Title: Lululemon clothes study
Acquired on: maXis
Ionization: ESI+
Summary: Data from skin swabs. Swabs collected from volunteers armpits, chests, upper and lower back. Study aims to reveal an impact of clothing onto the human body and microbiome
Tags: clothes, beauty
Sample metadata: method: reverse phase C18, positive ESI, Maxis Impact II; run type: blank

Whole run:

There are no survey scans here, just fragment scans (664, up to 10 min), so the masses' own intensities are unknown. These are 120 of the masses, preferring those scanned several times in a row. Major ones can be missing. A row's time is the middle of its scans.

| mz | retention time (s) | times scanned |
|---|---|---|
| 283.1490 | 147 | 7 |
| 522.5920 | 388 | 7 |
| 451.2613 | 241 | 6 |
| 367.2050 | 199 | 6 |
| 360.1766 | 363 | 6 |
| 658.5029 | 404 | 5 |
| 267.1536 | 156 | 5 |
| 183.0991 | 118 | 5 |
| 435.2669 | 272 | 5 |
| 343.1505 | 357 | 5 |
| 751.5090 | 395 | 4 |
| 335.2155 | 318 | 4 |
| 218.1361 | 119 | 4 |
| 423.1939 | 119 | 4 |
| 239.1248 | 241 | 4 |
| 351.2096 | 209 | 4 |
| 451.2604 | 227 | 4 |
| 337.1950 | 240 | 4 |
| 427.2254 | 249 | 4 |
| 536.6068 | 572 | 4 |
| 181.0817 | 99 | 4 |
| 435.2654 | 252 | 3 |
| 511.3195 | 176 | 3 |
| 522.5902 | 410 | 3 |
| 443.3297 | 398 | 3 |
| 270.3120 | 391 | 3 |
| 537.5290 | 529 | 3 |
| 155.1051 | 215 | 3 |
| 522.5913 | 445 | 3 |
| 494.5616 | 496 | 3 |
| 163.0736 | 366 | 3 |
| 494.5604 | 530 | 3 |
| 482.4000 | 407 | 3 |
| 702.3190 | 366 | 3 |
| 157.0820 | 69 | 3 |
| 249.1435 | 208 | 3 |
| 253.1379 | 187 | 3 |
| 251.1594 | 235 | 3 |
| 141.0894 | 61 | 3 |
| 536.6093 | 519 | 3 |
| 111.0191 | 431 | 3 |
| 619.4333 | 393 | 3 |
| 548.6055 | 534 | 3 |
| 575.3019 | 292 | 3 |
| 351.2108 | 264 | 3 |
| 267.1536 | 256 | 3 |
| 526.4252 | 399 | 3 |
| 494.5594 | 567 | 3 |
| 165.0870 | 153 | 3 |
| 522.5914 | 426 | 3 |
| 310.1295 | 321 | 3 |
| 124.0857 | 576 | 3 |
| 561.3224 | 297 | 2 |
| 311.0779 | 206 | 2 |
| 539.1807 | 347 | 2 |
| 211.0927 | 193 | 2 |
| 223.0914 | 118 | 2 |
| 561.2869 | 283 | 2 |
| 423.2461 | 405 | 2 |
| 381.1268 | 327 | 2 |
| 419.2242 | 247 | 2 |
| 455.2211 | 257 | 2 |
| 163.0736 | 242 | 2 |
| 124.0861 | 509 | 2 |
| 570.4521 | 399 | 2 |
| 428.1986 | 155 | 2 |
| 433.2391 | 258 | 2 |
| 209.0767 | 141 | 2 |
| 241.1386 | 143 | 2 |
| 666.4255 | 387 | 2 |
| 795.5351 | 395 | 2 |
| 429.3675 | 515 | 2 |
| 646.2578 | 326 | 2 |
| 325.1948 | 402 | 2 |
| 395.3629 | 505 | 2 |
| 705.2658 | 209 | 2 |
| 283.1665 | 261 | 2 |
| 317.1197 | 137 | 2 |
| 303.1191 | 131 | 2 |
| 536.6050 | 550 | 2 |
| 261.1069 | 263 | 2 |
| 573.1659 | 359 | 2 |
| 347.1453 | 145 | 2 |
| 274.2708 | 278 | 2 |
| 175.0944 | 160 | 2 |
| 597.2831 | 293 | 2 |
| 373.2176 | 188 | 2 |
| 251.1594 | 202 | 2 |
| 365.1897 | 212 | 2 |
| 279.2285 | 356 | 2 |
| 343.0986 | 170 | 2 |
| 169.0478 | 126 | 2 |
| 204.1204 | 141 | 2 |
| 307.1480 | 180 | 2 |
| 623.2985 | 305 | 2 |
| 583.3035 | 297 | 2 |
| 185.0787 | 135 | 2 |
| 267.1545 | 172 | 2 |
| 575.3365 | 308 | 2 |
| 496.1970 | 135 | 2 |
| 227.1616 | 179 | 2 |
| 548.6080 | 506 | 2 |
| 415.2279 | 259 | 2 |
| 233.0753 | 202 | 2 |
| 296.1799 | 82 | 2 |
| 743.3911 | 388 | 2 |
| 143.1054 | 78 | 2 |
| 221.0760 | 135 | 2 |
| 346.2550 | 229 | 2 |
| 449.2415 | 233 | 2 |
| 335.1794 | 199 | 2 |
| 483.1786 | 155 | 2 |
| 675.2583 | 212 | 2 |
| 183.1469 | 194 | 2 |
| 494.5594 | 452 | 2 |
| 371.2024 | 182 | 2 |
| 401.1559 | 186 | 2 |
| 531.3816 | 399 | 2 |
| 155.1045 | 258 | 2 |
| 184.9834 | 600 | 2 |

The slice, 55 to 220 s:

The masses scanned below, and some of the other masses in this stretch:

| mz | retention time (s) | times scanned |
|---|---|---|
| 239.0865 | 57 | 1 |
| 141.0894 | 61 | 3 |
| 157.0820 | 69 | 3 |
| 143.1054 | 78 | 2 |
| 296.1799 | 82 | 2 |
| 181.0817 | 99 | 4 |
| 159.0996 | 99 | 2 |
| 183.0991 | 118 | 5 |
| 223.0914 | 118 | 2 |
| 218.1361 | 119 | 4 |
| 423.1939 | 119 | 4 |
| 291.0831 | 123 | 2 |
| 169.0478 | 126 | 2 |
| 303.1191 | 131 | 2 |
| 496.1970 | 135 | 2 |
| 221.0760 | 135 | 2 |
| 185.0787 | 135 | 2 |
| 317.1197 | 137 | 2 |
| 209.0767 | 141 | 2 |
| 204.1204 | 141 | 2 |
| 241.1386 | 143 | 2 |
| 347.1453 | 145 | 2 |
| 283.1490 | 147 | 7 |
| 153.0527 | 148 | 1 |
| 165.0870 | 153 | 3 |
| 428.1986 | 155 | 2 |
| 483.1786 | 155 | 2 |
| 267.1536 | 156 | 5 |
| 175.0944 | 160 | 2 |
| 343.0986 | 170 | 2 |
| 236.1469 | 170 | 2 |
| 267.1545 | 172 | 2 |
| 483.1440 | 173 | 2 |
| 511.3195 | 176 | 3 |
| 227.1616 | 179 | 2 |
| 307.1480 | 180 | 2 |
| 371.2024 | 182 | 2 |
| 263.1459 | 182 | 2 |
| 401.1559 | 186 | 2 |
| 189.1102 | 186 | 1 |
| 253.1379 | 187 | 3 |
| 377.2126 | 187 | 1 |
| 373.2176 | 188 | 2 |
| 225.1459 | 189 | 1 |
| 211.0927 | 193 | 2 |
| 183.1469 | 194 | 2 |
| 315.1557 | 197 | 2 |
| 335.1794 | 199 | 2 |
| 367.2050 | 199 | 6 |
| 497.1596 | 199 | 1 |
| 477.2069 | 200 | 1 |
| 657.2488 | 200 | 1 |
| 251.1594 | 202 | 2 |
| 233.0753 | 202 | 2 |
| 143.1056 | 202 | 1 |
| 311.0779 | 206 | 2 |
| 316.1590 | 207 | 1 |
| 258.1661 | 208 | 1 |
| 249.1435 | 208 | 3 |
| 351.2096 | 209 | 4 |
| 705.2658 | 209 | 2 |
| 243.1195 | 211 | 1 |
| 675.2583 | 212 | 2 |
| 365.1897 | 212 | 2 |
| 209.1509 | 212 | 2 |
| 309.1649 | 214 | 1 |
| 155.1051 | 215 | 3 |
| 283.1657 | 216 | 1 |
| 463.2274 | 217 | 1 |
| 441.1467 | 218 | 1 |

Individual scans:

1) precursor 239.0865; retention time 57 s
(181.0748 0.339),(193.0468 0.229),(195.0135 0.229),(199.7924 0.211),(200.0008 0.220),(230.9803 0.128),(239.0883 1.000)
Tentative composition C10H16NaO5+. Another ion of the same compound would help confirm this.

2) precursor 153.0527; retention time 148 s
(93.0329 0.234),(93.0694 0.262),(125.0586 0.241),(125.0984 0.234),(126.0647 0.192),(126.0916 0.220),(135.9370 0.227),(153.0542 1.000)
Tentative composition C8H9O3+. A better scan would help confirm this.

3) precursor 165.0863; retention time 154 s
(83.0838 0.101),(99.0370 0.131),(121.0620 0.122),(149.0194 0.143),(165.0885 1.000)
Tentative composition C8H14NaO2+. A better scan would help confirm this.

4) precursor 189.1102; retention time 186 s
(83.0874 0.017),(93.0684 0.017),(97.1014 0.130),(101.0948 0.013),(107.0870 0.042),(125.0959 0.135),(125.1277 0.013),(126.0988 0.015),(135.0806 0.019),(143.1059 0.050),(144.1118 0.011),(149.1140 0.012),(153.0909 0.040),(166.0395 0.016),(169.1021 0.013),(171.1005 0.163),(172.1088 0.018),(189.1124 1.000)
Tentative: Azelaic acid (C9H16O4, [M+H]+), O=C(O)CCCCCCCC(=O)O, or a close isomer. Shorthand FA 9:1;O2. Belongs to Fatty Acyls.
Peaks:
  189.1124 precursor
  171.1005 C9H15O3+ (H2O lost)
  153.0909 C9H13O2+ (2 H2O lost)
  143.1059 C8H15O2+ (CH2O2 lost)
  135.0806 C9H11O+ (3 H2O lost)
  125.0959 C8H13O+ (CH2O2 + H2O lost)
  107.0870 C8H11+
  101.0948 C6H13O+ (C3H4O3 lost)
  97.1014 C7H13+ (C2H4O4 lost)
  93.0684 C7H9+
  83.0874 C6H11+

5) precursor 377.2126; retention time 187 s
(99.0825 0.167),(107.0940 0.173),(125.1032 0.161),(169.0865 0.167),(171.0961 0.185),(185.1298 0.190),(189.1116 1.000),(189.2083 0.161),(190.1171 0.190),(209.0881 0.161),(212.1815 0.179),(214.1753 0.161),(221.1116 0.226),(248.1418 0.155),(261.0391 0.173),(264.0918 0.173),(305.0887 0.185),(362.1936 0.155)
Appears at about the same time as scan 4, and the two masses fit one molecule, C9H16O4, as [M+H]+ there and [2M+H]+ here. So this ion is probably C18H33O8+.

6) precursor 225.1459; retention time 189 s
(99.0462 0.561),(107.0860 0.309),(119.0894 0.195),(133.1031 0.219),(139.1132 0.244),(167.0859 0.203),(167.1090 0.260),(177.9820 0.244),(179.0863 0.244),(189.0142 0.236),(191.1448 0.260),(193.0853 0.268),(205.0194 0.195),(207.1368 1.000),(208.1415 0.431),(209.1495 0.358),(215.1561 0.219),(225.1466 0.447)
Ion formula C13H21O3+; adduct and structure open. A better scan would help confirm this. Much of the strong signal is not assigned to this ion.

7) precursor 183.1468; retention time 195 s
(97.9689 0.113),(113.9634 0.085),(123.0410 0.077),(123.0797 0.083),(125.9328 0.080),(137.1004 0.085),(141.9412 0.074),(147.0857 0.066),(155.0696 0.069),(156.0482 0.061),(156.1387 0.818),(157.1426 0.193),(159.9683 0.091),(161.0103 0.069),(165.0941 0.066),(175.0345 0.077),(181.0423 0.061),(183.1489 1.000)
Likely formula C10H18N2O ([M+H]+, ion C10H19N2O+). A better scan would help confirm this. (p = 0.87).
Peaks:
  183.1489 precursor
  156.1387 C9H18NO+ (HCN lost)
  123.0797 C8H11O+ (C2H8N2 lost)

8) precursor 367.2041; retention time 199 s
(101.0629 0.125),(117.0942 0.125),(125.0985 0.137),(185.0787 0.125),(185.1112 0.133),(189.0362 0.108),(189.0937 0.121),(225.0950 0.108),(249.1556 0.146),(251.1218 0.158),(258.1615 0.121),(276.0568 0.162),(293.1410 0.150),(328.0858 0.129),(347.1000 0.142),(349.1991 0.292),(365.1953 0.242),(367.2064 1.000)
Tentative composition C22H27N2O3+. A better scan would help confirm this. Much of the strong signal is not assigned to this ion.

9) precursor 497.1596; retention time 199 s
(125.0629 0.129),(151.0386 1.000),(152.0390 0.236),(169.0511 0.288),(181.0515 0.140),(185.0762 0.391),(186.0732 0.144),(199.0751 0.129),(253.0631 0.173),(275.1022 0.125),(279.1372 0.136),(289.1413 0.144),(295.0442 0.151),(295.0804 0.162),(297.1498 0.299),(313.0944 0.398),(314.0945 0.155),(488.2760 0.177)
Likely formula C23H28O12 ([M+H]+, ion C23H29O12+). A better scan would help confirm this. (p = 0.86).
Peaks:
  313.0944 C14H17O8+
  297.1498 C19H21O3+
  295.0804 C14H15O7+
  295.0442 C13H11O8+
  289.1413 C17H21O4+
  279.1372 C19H19O2+
  199.0751 C13H11O2+
  181.0515 C9H9O4+
  169.0511 C8H9O4+
  151.0386 C8H7O3+
Chance of each structure for C23H28O12 [M+H]+:
  COc1cc(C(=O)OCC2OC(Oc3cc(OC)c(OC)c(OC)c3)C(O)C(O)C2O)ccc1O: 0.11
  COc1cc(OC)c(OC2OC(COC(=O)c3ccc(O)c(OC)c3)C(O)C(O)C2O)c(OC)c1 (in silico): 0.03
  not listed: 0.86

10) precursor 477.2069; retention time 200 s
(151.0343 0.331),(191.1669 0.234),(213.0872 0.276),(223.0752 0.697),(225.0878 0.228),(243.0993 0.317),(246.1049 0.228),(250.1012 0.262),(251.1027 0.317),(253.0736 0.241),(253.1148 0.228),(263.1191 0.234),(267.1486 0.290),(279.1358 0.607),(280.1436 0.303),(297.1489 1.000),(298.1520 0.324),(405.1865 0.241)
Tentative composition C25H33O9+. A better scan would help confirm this.

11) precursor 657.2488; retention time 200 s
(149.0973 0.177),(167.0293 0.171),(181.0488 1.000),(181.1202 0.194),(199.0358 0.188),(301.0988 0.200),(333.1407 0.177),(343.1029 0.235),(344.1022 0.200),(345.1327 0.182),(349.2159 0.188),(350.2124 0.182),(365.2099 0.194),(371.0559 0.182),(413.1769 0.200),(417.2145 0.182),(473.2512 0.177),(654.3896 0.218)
Likely formula C34H40O13 ([M+H]+, ion C34H41O13+). A better scan would help confirm this. (p = 0.71).
Peaks:
  473.2512 C27H37O7+
  417.2145 C20H33O9+
  365.2099 C24H29O3+
  349.2159 C24H29O2+
  345.1327 C19H21O6+
  343.1029 C15H19O9+
  333.1407 C11H25O11+
  301.0988 C24H13+
  181.0488 C9H9O4+
  149.0973 C10H13O+

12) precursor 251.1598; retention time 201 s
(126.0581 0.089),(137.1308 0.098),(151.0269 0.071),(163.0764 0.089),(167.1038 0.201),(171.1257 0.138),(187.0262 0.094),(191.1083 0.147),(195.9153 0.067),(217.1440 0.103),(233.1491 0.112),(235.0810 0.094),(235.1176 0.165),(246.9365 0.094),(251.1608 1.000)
Tentative composition C10H23N2O5+. Another ion of the same compound would help confirm this.

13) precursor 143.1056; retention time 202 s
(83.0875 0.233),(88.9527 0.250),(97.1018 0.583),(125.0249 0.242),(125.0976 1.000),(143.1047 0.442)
Likely formula C8H14O2 ([M+H]+, ion C8H15O2+). (p = 0.83). Likely class: Lactones. A better scan would help confirm this.
Peaks:
  125.0976 C8H13O+ (H2O lost)
  97.1018 C7H13+ (CH2O2 lost)
  83.0875 C6H11+ (C2H4O2 lost)
Chance of each structure for C8H14O2 [M+H]+:
  CCCC1CCCC(=O)O1: 0.31
  gamma-Octanolactone, CCCCC1CCC(=O)O1: 0.10
  not listed: 0.59

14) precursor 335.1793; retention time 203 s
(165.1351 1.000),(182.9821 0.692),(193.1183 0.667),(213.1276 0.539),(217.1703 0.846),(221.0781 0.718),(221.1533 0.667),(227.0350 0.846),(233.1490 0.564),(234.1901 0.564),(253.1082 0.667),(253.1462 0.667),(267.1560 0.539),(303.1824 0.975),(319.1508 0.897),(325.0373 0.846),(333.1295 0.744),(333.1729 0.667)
Tentative composition C17H28NaO5+. Another ion of the same compound would help confirm this.

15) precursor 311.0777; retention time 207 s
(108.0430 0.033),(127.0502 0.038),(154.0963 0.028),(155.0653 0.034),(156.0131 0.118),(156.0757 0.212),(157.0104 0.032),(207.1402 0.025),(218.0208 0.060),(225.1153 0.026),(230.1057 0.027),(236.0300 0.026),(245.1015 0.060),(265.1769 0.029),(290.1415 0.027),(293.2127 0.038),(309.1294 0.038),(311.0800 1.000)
Tentatively Sulfadimethoxine, COc1cc(NS(=O)(=O)c2ccc(N)cc2)nc(OC)n1 (C12H14N4O4S, [M+H]+). (p = 0.56). Likely class: Benzene and substituted derivatives.
Peaks:
  311.0800 precursor
  245.1015 C12H13N4O2+ (H2O2S lost)
  156.0757 C6H10N3O2+
  156.0131 C6H6NO2S+
  155.0653 C7H11N2S+
  154.0963 C7H12N3O+
  127.0502 C5H7N2O2+
Chance of each structure for C12H14N4O4S [M+H]+:
  Sulfadimethoxine, COc1cc(NS(=O)(=O)c2ccc(N)cc2)nc(OC)n1: 0.56
  Sulfadoxine, COc1ncnc(NS(=O)(=O)c2ccc(N)cc2)c1OC: 0.17
  sulphamoprine, COc1cc(OC)nc(NS(=O)(=O)c2ccc(N)cc2)n1: 0.07
  not listed: 0.20

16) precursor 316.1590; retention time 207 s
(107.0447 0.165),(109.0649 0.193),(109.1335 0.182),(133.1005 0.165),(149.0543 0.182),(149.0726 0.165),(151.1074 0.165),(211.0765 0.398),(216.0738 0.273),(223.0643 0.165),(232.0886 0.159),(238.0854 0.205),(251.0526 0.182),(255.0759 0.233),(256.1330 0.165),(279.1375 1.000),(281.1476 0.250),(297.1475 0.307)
Unknown.

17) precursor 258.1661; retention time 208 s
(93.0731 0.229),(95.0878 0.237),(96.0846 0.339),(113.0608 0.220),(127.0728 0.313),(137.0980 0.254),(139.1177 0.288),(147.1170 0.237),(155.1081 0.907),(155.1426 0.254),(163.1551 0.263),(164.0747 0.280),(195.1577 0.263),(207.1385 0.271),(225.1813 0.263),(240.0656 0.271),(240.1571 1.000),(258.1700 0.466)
Losses from the precursor: H2O to 240.1571. Fragments with one fitting formula: 163.1551 C6H19N4O+, 137.0980 C9H13O+.

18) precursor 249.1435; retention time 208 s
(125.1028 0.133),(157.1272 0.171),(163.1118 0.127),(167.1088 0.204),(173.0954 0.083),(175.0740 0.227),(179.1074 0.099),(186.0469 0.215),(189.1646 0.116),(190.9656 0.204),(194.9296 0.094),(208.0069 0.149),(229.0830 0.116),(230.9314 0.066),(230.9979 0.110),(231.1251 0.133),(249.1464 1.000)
Tentative composition C13H22NaO3+. Another ion of the same compound would help confirm this.

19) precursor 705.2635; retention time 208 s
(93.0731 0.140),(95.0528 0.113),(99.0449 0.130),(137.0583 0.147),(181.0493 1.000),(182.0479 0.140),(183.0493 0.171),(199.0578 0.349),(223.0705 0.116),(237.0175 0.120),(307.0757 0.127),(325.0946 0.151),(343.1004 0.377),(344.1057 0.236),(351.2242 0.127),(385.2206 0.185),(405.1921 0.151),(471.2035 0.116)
Formula candidates: C35H40F3N2O10+, score 0.81. If right, neutral C35H39F3N2O10, [M+H]+. If C35H40F3N2O10+: fragment formulas: 183.0493 C5H11O7+, 99.0449 C5H7O2+.

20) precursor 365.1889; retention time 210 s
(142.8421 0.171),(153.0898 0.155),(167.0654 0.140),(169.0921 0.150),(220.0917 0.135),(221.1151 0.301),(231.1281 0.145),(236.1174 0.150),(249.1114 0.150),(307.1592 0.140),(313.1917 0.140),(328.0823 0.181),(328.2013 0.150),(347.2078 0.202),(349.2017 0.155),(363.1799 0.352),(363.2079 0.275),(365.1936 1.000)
Unknown.

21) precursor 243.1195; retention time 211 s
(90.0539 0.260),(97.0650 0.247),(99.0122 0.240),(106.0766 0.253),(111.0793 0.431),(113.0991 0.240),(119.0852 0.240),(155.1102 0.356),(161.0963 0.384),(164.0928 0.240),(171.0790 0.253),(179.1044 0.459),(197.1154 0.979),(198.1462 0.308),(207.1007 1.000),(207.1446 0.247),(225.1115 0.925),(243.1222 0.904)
Tentative composition C12H19O5+. A better scan would help confirm this. (p = 0.77).
Peaks:
  243.1222 precursor
  225.1115 C12H17O4+ (H2O lost)
  207.1007 C12H15O3+ (2 H2O lost)
  197.1154 C11H17O3+ (CH2O2 lost)
  171.0790 C12H11O+
  161.0963 C11H13O+
  119.0852 C9H11+
  111.0793 C7H11O+
  97.0650 C6H9O+

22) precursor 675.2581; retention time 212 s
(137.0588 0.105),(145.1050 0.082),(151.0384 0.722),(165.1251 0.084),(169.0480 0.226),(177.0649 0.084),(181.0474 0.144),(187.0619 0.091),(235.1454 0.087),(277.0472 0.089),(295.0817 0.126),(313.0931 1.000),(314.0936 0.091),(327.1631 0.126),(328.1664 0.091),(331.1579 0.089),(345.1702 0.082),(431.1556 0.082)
[M+H]+ of C34H42O14; a weak lead is COc1cc(CC(CO)C(CO)Cc2ccc(OC3OC(COC(=O)c4ccc(O)c(OC)c4)C(O)C(O)C3O)c(OC)c2)ccc1O or something close to it. (p = 0.51). Likely class: Lignan glycosides. A better scan would help confirm this.
Peaks:
  431.1556 C19H27O11+
  345.1702 C20H25O5+
  313.0931 C14H17O8+
  295.0817 C14H15O7+
  277.0472 C17H9O4+
  187.0619 C8H11O5+
  169.0480 C8H9O4+
  151.0384 C8H7O3+
  137.0588 C8H9O2+
Chance of each structure for C34H42O14 [M+H]+:
  COc1cc(CC(CO)C(CO)Cc2ccc(OC3OC(COC(=O)c4ccc(O)c(OC)c4)C(O)C(O)C3O)c(OC)c2)ccc1O: 0.36
  not listed: 0.64

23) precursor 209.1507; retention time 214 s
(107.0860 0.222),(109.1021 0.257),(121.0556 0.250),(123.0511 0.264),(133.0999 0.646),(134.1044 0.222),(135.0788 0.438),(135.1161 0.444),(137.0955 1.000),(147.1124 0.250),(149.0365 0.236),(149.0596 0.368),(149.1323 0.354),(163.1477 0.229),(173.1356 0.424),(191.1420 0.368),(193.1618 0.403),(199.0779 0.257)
Ion formula C13H21O2+; adduct and structure open. A better scan would help confirm this. (p = 0.97).
Peaks:
  191.1420 C13H19O+ (H2O lost)
  163.1477 C12H19+ (CH2O2 lost)
  149.1323 C11H17+ (C2H4O2 lost)
  137.0955 C9H13O+ (C4H8O lost)
  135.1161 C10H15+ (C3H6O2 lost)
  135.0788 C9H11O+ (C4H10O lost)
  133.0999 C10H13+ (C3H8O2 lost)
  109.1021 C8H13+
  107.0860 C8H11+

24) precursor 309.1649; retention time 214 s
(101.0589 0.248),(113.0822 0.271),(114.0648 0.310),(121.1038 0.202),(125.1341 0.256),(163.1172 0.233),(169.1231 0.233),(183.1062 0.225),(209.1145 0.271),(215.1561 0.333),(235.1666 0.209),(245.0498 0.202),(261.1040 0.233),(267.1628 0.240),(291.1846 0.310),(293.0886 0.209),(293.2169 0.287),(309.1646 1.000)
Losses from the precursor: C2H2O3 to 235.1666. Fragments with one fitting formula: 125.1341 C9H17+.

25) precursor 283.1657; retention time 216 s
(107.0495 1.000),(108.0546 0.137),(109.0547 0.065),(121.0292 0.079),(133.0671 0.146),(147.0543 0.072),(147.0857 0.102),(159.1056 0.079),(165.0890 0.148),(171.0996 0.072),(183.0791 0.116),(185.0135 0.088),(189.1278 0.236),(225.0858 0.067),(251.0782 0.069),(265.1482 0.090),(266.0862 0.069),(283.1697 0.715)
Tentative composition C19H23O2+. A better scan would help confirm this. (p = 0.88).
Peaks:
  283.1697 precursor
  189.1278 C13H17O+ (C6H6O lost)
  183.0791 C13H11O+
  121.0292 C7H5O2+
  107.0495 C7H7O+

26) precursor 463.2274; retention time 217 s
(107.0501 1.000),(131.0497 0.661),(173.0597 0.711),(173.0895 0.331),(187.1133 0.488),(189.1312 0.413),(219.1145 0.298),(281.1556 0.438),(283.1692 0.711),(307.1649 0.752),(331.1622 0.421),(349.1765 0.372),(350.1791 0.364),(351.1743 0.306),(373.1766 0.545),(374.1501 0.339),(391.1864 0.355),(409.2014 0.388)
[M+H]+ of C25H34O8; a weak lead is OCC1OC(OC(CCCCc2ccc(O)cc2)CCc2ccc(O)cc2)C(O)C(O)C1O or something close to it. A better scan would help confirm this. (p = 0.53).
Peaks:
  409.2014 C25H29O5+ (3 H2O lost)
  391.1864 C25H27O4+
  373.1766 C25H25O3+
  349.1765 C23H25O3+
  283.1692 C19H23O2+
  281.1556 C19H21O2+
  219.1145 C17H15+
  187.1133 C13H15O+
  173.0597 C11H9O2+
  131.0497 C9H7O+
  107.0501 C7H7O+
Chance of each structure for C25H34O8 [M+H]+:
  OCC1OC(OC(CCCCc2ccc(O)cc2)CCc2ccc(O)cc2)C(O)C(O)C1O: 0.22
  not listed: 0.78

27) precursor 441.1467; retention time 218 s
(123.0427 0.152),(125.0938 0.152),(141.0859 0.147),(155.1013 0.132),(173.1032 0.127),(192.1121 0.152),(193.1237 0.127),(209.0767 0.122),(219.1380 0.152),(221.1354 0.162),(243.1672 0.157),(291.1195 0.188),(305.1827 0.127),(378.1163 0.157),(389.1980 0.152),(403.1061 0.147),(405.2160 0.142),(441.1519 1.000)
Tentative composition C22H26NaO8+. Another ion of the same compound would help confirm this.

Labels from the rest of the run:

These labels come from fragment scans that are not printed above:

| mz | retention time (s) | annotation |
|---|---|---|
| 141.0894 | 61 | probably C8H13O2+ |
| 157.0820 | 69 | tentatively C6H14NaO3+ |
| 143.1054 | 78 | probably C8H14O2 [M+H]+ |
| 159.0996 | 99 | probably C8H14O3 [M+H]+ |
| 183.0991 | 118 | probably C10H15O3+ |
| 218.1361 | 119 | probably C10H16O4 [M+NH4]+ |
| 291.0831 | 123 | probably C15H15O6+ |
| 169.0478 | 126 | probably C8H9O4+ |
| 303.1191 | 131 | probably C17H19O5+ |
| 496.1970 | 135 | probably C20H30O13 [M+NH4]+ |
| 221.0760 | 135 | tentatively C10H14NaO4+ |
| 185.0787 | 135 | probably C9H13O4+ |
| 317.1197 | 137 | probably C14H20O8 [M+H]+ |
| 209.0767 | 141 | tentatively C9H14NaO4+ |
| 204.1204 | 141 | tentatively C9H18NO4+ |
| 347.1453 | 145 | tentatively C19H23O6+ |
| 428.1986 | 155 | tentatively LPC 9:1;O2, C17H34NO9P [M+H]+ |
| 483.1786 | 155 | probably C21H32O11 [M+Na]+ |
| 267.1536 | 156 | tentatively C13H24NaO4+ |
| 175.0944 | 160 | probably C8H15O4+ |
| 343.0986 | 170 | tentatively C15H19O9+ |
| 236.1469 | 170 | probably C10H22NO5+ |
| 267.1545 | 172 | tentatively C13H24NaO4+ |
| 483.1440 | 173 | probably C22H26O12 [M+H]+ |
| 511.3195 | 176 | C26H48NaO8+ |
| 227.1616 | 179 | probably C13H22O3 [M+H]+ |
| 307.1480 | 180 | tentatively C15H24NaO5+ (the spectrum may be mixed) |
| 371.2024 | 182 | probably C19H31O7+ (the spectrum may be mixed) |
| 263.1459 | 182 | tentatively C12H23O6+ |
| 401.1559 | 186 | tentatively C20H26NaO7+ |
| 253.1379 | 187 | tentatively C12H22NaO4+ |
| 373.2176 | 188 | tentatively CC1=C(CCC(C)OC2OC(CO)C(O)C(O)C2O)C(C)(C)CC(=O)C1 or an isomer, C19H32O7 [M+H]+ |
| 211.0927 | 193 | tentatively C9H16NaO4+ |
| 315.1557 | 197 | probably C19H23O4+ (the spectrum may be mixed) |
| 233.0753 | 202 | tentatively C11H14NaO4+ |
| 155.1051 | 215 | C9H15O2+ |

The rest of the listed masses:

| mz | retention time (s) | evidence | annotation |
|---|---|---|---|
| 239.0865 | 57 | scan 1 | tentatively C10H16NaO5+ |
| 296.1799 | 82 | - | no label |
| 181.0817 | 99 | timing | probably [M+Na]+ of the molecule that gives 159.0996 (C8H14O3) |
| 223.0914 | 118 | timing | probably [M+Na]+ of the molecule that gives 218.1361 (C10H16O4) |
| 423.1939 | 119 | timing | probably [2M+Na]+ of the molecule that gives 218.1361 (C10H16O4) |
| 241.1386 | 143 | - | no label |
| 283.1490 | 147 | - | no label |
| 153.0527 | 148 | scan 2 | tentatively C8H9O3+ |
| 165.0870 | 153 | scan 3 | tentatively C8H14NaO2+ |
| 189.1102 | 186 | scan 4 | tentatively Azelaic acid or an isomer, C9H16O4 [M+H]+ |
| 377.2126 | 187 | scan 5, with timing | probably [2M+H]+ of the molecule that gives 189.1102 (tentatively Azelaic acid or an isomer) |
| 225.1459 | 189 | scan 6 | probably C13H21O3+ (the spectrum may be mixed) |
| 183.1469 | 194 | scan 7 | probably C10H18N2O [M+H]+ |
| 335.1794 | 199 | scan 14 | tentatively C17H28NaO5+ |
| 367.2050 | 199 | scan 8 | tentatively C22H27N2O3+ (the spectrum may be mixed) |
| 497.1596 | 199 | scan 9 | probably C23H28O12 [M+H]+ |
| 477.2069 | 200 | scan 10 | tentatively C25H33O9+ |
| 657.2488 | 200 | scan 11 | probably C34H40O13 [M+H]+ |
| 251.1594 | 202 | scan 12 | tentatively C10H23N2O5+ |
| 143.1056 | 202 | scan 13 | probably C8H14O2 [M+H]+ |
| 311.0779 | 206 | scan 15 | tentatively Sulfadimethoxine, C12H14N4O4S [M+H]+, often an added standard |
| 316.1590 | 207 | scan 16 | no label |
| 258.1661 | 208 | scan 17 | no label |
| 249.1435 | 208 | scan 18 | tentatively C13H22NaO3+ |
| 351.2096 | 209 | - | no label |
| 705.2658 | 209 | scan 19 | no label |
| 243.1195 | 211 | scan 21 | tentatively C12H19O5+ |
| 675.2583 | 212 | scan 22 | tentatively COc1cc(CC(CO)C(CO)Cc2ccc(OC3OC(COC(=O)c4ccc(O)c(OC)c4)C(O)C(O)C3O)c(OC)c2)ccc1O or an isomer, C34H42O14 [M+H]+ |
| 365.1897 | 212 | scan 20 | no label |
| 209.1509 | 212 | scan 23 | probably C13H21O2+ |
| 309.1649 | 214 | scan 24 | no label |
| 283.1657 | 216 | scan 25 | tentatively C19H23O2+ |
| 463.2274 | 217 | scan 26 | tentatively OCC1OC(OC(CCCCc2ccc(O)cc2)CCc2ccc(O)cc2)C(O)C(O)C1O or an isomer, C25H34O8 [M+H]+ |
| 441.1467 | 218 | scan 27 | tentatively C22H26NaO8+ |

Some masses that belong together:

- At 99 s, 2 masses probably come from one molecule, C8H14O3: 159.0996 [M+H]+ and 181.0817 [M+Na]+.
- At 119 s, 3 masses probably come from one molecule, C10H16O4: 218.1361 [M+NH4]+, 223.0914 [M+Na]+ and 423.1939 [2M+Na]+.
- At 186 s, 2 masses probably come from one molecule, tentatively Azelaic acid or an isomer (C9H16O4): 189.1102 [M+H]+ and 377.2126 [2M+H]+.